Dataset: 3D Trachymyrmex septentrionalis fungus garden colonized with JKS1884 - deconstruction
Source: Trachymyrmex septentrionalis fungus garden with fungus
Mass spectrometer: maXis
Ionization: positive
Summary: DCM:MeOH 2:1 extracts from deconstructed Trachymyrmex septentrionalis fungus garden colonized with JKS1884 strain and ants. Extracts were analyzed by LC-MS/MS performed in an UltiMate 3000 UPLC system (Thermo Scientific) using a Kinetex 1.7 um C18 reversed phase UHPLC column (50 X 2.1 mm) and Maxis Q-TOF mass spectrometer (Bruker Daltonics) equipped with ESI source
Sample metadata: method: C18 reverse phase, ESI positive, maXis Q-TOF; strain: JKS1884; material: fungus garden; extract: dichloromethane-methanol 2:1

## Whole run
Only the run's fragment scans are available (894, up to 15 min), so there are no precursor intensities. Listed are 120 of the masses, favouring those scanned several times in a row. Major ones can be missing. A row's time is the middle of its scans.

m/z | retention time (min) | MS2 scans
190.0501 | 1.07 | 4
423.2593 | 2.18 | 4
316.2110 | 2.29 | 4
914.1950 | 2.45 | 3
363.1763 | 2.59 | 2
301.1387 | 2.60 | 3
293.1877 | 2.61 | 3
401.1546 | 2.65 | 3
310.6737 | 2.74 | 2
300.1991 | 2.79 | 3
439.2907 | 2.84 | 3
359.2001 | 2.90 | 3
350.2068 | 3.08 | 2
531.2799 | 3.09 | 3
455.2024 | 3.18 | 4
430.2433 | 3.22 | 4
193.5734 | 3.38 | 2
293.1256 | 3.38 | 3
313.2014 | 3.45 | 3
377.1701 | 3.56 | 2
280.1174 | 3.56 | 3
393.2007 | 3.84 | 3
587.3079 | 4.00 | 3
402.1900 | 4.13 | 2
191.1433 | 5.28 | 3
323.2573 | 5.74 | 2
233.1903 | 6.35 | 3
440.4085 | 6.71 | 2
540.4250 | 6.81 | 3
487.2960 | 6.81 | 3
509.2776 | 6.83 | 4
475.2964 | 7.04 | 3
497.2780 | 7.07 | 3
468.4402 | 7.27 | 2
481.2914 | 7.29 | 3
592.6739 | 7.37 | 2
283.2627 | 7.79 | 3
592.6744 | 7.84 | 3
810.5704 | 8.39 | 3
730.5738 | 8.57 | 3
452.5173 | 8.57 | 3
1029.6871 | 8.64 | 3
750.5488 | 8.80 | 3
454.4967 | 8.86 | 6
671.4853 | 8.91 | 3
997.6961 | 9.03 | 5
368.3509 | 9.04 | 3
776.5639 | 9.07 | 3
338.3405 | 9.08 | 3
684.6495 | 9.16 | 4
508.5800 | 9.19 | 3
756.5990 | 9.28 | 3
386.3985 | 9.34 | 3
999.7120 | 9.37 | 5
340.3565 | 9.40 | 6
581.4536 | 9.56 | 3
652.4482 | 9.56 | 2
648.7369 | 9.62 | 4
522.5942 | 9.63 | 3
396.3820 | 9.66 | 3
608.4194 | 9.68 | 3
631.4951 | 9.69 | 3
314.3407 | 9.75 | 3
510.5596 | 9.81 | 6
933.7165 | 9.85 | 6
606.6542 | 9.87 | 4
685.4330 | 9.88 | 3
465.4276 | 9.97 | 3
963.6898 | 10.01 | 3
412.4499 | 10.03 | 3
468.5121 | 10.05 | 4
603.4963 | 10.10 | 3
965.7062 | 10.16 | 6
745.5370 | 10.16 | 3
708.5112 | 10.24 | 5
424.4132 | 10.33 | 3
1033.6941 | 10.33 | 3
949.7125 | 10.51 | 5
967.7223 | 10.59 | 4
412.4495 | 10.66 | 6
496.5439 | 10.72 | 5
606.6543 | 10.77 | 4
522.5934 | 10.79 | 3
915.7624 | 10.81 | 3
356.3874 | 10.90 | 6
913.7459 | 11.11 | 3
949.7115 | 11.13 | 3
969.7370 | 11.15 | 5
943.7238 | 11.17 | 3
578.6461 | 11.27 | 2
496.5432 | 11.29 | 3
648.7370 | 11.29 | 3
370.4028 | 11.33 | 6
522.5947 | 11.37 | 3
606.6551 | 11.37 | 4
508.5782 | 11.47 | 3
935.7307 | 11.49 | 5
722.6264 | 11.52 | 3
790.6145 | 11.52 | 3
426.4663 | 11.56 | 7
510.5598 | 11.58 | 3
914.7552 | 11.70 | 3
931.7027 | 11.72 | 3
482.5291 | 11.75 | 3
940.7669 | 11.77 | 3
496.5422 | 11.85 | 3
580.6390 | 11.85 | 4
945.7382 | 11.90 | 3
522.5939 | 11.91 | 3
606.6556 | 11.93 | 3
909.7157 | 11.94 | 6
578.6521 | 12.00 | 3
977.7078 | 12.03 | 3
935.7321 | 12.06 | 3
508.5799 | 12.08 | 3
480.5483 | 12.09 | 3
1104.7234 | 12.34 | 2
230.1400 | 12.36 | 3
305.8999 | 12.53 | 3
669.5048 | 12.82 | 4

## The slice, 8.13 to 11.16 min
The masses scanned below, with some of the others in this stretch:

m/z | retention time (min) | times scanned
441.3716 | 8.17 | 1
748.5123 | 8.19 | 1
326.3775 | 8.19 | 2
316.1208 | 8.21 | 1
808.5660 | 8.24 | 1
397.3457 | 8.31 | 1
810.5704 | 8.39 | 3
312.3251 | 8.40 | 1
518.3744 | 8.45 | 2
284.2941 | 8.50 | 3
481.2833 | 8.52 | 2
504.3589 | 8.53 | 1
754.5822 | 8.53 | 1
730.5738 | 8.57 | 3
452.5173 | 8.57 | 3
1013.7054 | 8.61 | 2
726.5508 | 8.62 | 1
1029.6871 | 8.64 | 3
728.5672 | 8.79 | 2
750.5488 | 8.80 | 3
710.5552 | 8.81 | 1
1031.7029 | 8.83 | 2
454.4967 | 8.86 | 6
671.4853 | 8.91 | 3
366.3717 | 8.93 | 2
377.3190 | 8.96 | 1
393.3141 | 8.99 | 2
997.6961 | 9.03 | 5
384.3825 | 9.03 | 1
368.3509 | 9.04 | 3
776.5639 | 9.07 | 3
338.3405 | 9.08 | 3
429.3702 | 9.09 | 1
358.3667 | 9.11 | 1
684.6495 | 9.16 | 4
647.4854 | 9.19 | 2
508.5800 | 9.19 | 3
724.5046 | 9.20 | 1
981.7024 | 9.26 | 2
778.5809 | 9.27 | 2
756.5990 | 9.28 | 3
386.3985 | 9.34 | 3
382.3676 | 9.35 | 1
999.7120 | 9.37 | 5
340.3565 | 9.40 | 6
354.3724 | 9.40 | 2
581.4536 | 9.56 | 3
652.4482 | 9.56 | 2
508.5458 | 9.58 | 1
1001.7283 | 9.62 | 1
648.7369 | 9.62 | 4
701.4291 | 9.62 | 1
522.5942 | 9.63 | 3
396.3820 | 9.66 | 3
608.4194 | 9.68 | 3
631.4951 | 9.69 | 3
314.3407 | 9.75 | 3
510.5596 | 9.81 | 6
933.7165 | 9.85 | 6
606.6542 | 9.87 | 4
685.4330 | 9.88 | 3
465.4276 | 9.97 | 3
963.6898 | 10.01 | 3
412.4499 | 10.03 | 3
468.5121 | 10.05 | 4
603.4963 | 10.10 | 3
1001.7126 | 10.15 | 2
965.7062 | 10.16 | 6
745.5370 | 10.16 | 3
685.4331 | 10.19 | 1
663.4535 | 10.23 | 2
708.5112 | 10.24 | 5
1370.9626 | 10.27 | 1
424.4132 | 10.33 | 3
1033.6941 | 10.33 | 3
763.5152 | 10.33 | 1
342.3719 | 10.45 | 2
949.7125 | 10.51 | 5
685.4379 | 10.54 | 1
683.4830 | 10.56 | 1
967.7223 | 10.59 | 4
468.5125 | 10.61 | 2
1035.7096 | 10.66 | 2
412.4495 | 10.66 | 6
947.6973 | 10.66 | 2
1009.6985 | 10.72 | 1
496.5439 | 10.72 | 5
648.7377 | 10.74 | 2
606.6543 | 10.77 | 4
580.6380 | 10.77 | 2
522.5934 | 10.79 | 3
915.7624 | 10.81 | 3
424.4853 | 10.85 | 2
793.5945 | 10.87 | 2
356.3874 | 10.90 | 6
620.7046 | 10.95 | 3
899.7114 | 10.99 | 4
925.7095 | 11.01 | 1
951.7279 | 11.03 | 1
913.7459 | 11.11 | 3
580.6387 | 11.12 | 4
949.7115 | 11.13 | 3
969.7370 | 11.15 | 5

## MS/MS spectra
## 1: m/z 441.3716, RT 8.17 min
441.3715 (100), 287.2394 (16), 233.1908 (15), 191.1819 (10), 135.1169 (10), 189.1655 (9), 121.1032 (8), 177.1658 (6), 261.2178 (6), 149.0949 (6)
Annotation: The ion is C30H49O2+. A better scan would help confirm this.

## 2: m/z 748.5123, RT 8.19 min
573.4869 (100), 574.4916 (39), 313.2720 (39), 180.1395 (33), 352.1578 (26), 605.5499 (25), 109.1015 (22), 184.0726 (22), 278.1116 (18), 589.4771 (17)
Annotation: Assigned product ions: 573.4869 C37H65O4+, 180.1395 C11H18NO+. Tentative composition C39H75NO10P+. Confidence 0.55.

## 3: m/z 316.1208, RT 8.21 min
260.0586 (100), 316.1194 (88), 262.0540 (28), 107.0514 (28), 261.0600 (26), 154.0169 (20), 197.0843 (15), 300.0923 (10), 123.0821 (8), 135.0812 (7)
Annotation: Mass differences fit C4H8 to 260.0586. By mass alone: 135.0812 C9H11O+. Formula: undetermined. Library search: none.

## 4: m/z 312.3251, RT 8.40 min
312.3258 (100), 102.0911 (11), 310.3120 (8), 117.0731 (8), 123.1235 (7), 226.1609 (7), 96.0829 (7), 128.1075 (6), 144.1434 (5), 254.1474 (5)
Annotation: Tentative composition C20H42NO+.

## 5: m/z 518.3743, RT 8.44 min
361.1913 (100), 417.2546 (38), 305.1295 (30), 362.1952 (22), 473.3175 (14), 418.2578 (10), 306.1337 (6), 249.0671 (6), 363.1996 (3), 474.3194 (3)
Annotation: Mass differences fit C2H7N to 473.3175. Ranked ion formulas (unconfirmed): C31H53NO3P+, score 0.14. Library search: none.

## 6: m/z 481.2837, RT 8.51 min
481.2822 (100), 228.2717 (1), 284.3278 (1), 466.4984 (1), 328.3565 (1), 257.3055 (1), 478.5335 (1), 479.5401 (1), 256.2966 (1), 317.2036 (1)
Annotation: The ion is C28H43NaO3P+. This ion alone may not settle the call.

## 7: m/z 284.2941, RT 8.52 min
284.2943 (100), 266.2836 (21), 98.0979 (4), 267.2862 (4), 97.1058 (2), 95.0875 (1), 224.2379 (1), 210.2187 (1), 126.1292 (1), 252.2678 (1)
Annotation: Mass differences fit H2O to 266.2836. Tentative composition C18H38NO+. A better scan would help confirm this. Confidence 0.84.

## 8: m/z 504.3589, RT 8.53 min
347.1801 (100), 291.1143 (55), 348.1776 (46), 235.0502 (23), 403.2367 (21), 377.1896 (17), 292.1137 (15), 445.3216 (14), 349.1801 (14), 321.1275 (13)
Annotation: Tentative composition C30H51NO3P+. A better scan would help confirm this.

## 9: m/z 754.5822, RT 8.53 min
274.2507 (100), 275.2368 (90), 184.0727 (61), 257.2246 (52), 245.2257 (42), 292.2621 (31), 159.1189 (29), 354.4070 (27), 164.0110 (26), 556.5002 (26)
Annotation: Formula: undetermined. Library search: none.

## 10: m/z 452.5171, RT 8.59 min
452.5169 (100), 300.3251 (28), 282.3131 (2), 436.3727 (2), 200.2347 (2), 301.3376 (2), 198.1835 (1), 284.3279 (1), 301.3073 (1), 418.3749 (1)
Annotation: Tentative composition C31H66N+. A better scan would help confirm this.

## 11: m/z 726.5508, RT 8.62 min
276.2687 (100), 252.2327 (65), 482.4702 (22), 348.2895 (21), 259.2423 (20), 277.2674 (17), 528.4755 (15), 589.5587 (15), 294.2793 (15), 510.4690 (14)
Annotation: Fragments: 276.2687 C19H34N+, 252.2327 C16H30NO+. Probably HexCer 35:3;O3, C41H75NO9, as [M+H]+. Confidence 0.88.

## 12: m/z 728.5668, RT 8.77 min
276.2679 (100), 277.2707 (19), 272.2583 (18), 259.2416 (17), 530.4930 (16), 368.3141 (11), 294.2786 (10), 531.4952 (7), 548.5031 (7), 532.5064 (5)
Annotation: Peaks explained: 276.2679 C19H34N+, 272.2583 C16H34NO2+. [M+H]+ of HexCer 35:2;O3, C41H77NO9. Confidence 0.96.

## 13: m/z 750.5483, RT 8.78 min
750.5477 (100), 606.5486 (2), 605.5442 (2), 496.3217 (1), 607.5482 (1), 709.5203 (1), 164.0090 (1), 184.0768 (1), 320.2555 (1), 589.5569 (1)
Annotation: Comes out with scan 12, and together they fit one molecule, C41H77NO9, as [M+H]+ there and [M+Na]+ here. Fragments: 709.5203 C39H74NaO9+, 606.5486 C38H72NO4+, 184.0768 C12H10NO+. Tentatively the lipid HexCer 35:2;O3 (C41H77NO9, [M+Na]+). Confidence 0.62.

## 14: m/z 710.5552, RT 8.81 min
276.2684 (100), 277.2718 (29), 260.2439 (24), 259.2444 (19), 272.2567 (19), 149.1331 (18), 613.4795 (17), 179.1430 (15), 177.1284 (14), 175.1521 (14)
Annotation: Elutes with scan 12, and the two masses fit one molecule, C41H77NO9, as [M+H]+ there and [M+H-H2O]+ here. Going by this scan only: Assigned product ions: 276.2684 C19H34N+, 179.1430 C12H19O+, 149.1331 C11H17+. Probably HexCer 35:3;O2, C41H75NO8, as [M+H]+. Confidence 0.75.

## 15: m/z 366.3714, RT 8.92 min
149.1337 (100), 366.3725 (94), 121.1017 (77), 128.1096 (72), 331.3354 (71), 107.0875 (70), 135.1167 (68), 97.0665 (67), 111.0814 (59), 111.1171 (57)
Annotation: Mass differences fit H2O + NH3 to 331.3354. Peaks explained: 331.3354 C24H43+, 149.1337 C11H17+, 121.1017 C9H13+. Tentatively the lipid FA 24:1 amide (C24H47NO, [M+H]+).

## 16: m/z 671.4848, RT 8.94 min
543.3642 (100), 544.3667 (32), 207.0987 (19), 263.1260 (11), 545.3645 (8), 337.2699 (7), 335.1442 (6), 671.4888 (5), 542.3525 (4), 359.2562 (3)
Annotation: Formula: undetermined. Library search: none.

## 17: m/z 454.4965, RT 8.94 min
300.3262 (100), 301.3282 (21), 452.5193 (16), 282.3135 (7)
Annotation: Tentative composition C30H64NO+. Confidence 0.81.

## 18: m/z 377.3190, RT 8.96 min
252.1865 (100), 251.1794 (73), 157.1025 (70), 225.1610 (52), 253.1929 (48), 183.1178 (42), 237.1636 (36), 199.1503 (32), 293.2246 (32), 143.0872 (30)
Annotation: Tentative composition C28H41+. A better scan would help confirm this.

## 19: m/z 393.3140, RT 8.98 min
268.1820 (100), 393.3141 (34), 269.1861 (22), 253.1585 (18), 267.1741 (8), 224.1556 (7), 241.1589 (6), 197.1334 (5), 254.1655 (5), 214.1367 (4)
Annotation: Tentative composition C28H41O+. A better scan would help confirm this. Confidence 0.75.
Structure candidates, most likely first: 0.14 1alpha,25-dihydroxyvitamin D2, C=C1C(=CC=C2CCCC3(C)C2CCC3C(C)C=CC(C)C(C)(C)O)CC(O)CC1O as [M+H-2H2O]+; 0.04 ergosta-7,9(11),22-trien-3beta,5beta,6beta-triol, CC(C)C(C)C=CC(C)C1CCC2C3=CC(O)C4(O)CC(O)CCC4(C)C3=CCC21C as [M+H-2H2O]+; 0.03 C=C(C=CC(C)C1CCC2C3=CC=C4CCCCC4(C)C3CCC21C)C(C)C=O as [M+H]+; 0.79 something else

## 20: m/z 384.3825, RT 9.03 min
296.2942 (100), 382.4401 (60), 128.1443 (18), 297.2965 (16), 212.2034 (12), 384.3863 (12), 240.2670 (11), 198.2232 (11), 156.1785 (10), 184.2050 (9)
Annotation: The ion is C24H50NO2+. A better scan would help confirm this.

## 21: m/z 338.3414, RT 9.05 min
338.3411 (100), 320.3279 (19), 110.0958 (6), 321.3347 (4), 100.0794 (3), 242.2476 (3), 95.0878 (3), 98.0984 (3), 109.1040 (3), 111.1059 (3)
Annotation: Tentative composition C22H44NO+.

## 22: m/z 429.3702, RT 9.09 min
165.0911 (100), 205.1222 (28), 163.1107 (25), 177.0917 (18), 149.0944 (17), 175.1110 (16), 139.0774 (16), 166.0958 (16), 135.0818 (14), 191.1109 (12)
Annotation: Peaks explained: 205.1222 C13H17O2+, 177.0917 C11H13O2+, 165.0911 C10H13O2+. Tentative composition C29H49O2+. Confidence 0.63.

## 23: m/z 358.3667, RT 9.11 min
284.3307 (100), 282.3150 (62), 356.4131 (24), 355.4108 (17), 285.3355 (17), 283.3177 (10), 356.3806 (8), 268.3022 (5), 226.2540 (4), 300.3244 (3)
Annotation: Ranked ion formulas (unconfirmed): C22H48NO2+, score 0.43. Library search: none.

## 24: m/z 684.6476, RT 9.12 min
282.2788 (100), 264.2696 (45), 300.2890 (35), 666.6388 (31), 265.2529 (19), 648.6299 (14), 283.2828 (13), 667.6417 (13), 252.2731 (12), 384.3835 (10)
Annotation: Mass differences fit H2O to 666.6388, 2 H2O to 648.6299. Assigned ions: 300.2890 C18H38NO2+, 282.2788 C18H36NO+, 264.2696 C18H34N+. Tentatively the lipid Cer 42:0;O4 (C42H85NO5, [M+H]+). Confidence 0.52.

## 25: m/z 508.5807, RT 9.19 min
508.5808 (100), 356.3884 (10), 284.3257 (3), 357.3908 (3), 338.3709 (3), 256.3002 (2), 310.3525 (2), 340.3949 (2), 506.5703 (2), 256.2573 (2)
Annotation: Fragments: 340.3949 C23H50N+, 256.3002 C17H38N+. Tentative composition C35H74N+.

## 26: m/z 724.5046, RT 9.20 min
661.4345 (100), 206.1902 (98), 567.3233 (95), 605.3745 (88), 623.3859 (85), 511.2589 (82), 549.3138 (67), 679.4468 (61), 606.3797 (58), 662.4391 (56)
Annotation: Mass differences fit C2H7N to 679.4468. Formula: undetermined. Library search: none.

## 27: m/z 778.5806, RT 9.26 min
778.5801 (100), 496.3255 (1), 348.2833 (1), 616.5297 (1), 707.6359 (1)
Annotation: Mass differences fit C6H10O5 to 616.5297. Tentative composition C43H81NNaO9+. Confidence 0.56.

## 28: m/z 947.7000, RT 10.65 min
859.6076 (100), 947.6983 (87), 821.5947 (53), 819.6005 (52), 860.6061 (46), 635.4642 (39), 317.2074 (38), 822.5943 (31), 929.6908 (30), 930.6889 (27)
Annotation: Mass differences fit H2O to 929.6908. Formula: undetermined. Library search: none.

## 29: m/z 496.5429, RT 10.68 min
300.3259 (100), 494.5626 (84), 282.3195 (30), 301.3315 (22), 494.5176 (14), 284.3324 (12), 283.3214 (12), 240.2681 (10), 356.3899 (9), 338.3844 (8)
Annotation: Peaks explained: 356.3899 C23H50NO+, 300.3259 C19H42NO+, 284.3324 C19H42N+, 240.2681 C16H34N+. The ion is C33H70NO+.

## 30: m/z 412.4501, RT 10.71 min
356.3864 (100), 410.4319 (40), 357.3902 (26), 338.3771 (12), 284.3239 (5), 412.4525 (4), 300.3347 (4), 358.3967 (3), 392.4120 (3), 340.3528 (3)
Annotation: The ion is C27H58NO+. A better scan would help confirm this.

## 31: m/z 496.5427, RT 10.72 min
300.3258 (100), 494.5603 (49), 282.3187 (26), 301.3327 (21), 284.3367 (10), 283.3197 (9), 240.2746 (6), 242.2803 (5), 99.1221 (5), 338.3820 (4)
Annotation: Tentative composition C33H70NO+. A better scan would help confirm this.

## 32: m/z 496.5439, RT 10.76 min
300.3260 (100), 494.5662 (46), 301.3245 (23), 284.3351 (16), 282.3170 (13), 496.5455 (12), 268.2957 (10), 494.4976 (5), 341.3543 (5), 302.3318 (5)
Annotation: Tentative composition C33H70NO+. A better scan would help confirm this. Confidence 0.78.

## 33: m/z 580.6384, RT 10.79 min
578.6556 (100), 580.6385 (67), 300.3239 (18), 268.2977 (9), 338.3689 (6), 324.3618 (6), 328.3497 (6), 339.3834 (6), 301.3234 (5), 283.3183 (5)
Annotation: The ion is C39H82NO+. A better scan would help confirm this.

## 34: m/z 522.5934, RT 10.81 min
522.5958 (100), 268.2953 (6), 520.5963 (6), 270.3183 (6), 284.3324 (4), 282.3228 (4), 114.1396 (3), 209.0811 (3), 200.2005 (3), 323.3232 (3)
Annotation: Tentative composition C36H76N+. A better scan would help confirm this.

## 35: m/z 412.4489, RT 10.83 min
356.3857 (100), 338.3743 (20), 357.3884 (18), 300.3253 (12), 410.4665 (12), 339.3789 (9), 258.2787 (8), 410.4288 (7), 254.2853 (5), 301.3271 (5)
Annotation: Tentative composition C27H58NO+. A better scan would help confirm this.

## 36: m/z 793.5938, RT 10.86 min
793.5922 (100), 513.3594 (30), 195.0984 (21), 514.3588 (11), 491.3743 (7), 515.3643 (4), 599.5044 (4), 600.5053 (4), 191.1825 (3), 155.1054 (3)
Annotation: Tentative composition C48H82NaO7+. A better scan would help confirm this.

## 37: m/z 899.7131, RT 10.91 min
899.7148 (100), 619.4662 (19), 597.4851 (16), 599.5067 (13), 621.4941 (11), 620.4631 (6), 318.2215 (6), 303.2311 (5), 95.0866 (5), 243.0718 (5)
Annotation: Fragments: 599.5067 C39H67O4+, 303.2311 C20H31O2+, 95.0866 C7H11+. Tentative composition C59H95O6+.

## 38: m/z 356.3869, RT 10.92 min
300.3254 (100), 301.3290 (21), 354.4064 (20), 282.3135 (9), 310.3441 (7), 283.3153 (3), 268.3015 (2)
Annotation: Mass differences fit C4H8 to 300.3254. Ranked ion formulas (unconfirmed): C23H50NO+, score 0.46. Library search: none.

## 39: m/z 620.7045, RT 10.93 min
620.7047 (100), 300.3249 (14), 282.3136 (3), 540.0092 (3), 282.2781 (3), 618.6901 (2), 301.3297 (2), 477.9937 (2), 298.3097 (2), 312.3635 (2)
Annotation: Likely inorganic or metal-containing ion. A better scan would help confirm this. Confidence 0.78.

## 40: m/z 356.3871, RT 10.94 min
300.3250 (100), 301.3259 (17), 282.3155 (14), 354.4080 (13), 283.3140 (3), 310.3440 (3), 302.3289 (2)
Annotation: Mass differences fit C4H8 to 300.3250. Ranked ion formulas (unconfirmed): C23H50NO+, score 0.56. If right, neutral C23H49NO, [M+H]+. Under C23H50NO+: fragment formulas: 300.3250 C19H42NO+, 282.3155 C19H40N+. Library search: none.

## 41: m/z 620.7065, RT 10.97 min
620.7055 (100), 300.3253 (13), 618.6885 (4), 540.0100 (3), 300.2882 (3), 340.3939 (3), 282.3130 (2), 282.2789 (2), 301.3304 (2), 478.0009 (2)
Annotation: Likely inorganic or metal-containing ion. A better scan would help confirm this. Confidence 0.77.

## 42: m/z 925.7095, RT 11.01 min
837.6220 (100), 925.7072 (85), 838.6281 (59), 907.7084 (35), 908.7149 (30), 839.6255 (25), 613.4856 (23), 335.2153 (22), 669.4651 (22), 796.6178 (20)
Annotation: Peaks explained: 837.6220 C50H86NaO8+, 613.4856 C39H65O5+. Tentative composition C55H98NaO9+.

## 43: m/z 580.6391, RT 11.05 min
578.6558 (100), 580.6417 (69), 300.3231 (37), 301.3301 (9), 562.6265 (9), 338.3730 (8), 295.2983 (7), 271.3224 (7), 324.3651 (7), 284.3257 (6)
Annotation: Tentative composition C39H82NO+. A better scan would help confirm this. Much of the strong signal is not assigned to this ion.

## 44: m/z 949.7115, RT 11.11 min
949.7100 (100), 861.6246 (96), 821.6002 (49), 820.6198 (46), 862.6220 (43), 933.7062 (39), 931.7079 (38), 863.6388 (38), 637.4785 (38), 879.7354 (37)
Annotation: Mass differences fit H2O to 931.7079. Formula: undetermined. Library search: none.

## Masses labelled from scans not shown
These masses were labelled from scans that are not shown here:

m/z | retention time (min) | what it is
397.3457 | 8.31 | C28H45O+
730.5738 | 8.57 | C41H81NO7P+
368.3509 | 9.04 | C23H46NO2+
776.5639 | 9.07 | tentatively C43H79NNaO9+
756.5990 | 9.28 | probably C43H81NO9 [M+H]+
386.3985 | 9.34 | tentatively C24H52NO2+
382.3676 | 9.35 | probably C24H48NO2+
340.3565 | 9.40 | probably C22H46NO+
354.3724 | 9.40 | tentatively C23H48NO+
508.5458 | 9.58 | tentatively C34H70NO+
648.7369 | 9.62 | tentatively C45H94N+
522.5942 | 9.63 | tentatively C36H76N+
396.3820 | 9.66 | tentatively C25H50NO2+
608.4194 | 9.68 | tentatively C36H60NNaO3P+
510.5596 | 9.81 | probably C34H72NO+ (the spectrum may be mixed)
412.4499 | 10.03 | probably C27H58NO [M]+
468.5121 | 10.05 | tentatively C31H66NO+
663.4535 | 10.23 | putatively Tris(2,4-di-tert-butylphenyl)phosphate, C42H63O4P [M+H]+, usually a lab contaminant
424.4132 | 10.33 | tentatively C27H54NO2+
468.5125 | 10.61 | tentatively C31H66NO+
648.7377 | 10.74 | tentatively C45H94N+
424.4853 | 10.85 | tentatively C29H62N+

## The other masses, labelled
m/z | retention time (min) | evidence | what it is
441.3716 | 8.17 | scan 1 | probably C30H49O2+
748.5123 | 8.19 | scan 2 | tentatively C39H75NO10P+
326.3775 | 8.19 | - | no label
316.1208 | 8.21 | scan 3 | no label
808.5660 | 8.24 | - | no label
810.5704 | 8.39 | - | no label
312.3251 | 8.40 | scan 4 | tentatively C20H42NO+
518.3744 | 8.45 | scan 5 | no label
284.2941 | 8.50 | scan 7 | tentatively C18H38NO+
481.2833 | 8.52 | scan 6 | probably C28H43NaO3P+
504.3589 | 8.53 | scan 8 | tentatively C30H51NO3P+
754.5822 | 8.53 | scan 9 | no label
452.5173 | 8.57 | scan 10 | tentatively C31H66N+
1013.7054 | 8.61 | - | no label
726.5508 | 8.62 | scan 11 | likely HexCer 35:3;O3, C41H75NO9 [M+H]+
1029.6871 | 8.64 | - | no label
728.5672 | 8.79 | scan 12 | HexCer 35:2;O3, C41H77NO9 [M+H]+
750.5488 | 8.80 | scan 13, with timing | probably [M+Na]+ of the molecule that gives 728.5672 (HexCer 35:2;O3)
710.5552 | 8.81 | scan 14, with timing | likely HexCer 35:3;O2, C41H75NO8 [M+H]+, though it may just be [M+H-H2O]+ of the molecule that gives 728.5672 (HexCer 35:2;O3)
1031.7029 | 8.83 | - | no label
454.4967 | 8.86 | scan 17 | tentatively C30H64NO+
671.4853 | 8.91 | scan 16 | no label
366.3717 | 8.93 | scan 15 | tentatively FA 24:1 amide, C24H47NO [M+H]+, usually a lab contaminant
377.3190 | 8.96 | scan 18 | tentatively C28H41+
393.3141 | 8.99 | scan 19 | tentatively C28H41O+
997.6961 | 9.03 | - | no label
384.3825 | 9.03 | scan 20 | probably C24H50NO2+
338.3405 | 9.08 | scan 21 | tentatively C22H44NO+
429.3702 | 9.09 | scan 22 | tentatively C29H49O2+
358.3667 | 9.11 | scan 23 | no label
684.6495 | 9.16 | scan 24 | tentatively Cer 42:0;O4, C42H85NO5 [M+H]+
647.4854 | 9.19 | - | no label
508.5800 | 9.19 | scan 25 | tentatively C35H74N+
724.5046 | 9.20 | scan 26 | no label
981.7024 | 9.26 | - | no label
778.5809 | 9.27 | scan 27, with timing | probably [M+Na]+ of the molecule that gives 756.5990 (C43H81NO9)
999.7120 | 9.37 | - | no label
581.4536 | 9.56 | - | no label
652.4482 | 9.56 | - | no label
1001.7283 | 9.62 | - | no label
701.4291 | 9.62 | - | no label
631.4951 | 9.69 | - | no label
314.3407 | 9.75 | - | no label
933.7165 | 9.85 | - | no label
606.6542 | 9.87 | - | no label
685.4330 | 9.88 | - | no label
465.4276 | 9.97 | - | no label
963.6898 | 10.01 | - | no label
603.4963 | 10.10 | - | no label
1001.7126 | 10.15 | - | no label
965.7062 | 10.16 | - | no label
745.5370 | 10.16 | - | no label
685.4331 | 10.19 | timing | probably [M+Na]+ of the molecule that gives 663.4535 (putatively Tris(2,4-di-tert-butylphenyl)phosphate), usually a lab contaminant
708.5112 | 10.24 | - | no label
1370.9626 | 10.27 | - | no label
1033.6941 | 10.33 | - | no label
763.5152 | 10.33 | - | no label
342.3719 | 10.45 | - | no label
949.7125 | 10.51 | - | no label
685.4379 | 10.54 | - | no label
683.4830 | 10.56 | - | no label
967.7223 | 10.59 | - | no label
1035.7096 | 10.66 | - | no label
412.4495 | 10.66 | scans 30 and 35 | probably C27H58NO+
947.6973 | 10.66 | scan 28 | no label
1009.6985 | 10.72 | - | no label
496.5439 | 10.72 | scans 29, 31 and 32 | probably C33H70NO+
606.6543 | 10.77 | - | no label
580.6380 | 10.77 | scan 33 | probably C39H82NO+
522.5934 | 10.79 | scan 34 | tentatively C36H76N+
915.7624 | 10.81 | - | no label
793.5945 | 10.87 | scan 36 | tentatively C48H82NaO7+
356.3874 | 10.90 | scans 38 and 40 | no label
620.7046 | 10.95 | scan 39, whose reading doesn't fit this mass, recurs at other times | no label (perhaps background, or a peak's tail)
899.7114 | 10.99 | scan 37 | tentatively C59H95O6+
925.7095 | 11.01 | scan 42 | tentatively C55H98NaO9+
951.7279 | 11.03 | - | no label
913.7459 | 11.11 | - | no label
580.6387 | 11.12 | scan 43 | tentatively C39H82NO+ (the spectrum may be mixed)
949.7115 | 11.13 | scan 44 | no label
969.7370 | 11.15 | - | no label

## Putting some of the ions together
- At 8.79 min, 2 masses probably come from one molecule, HexCer 35:2;O3 (C41H77NO9): 728.5672 [M+H]+ and 750.5488 [M+Na]+.
- At 9.28 min, 2 masses probably come from one molecule, C43H81NO9: 756.5990 [M+H]+ and 778.5809 [M+Na]+.
- At 10.23 min, 2 masses probably come from one molecule, putatively Tris(2,4-di-tert-butylphenyl)phosphate (C42H63O4P), usually a lab contaminant: 663.4535 [M+H]+ and 685.4331 [M+Na]+.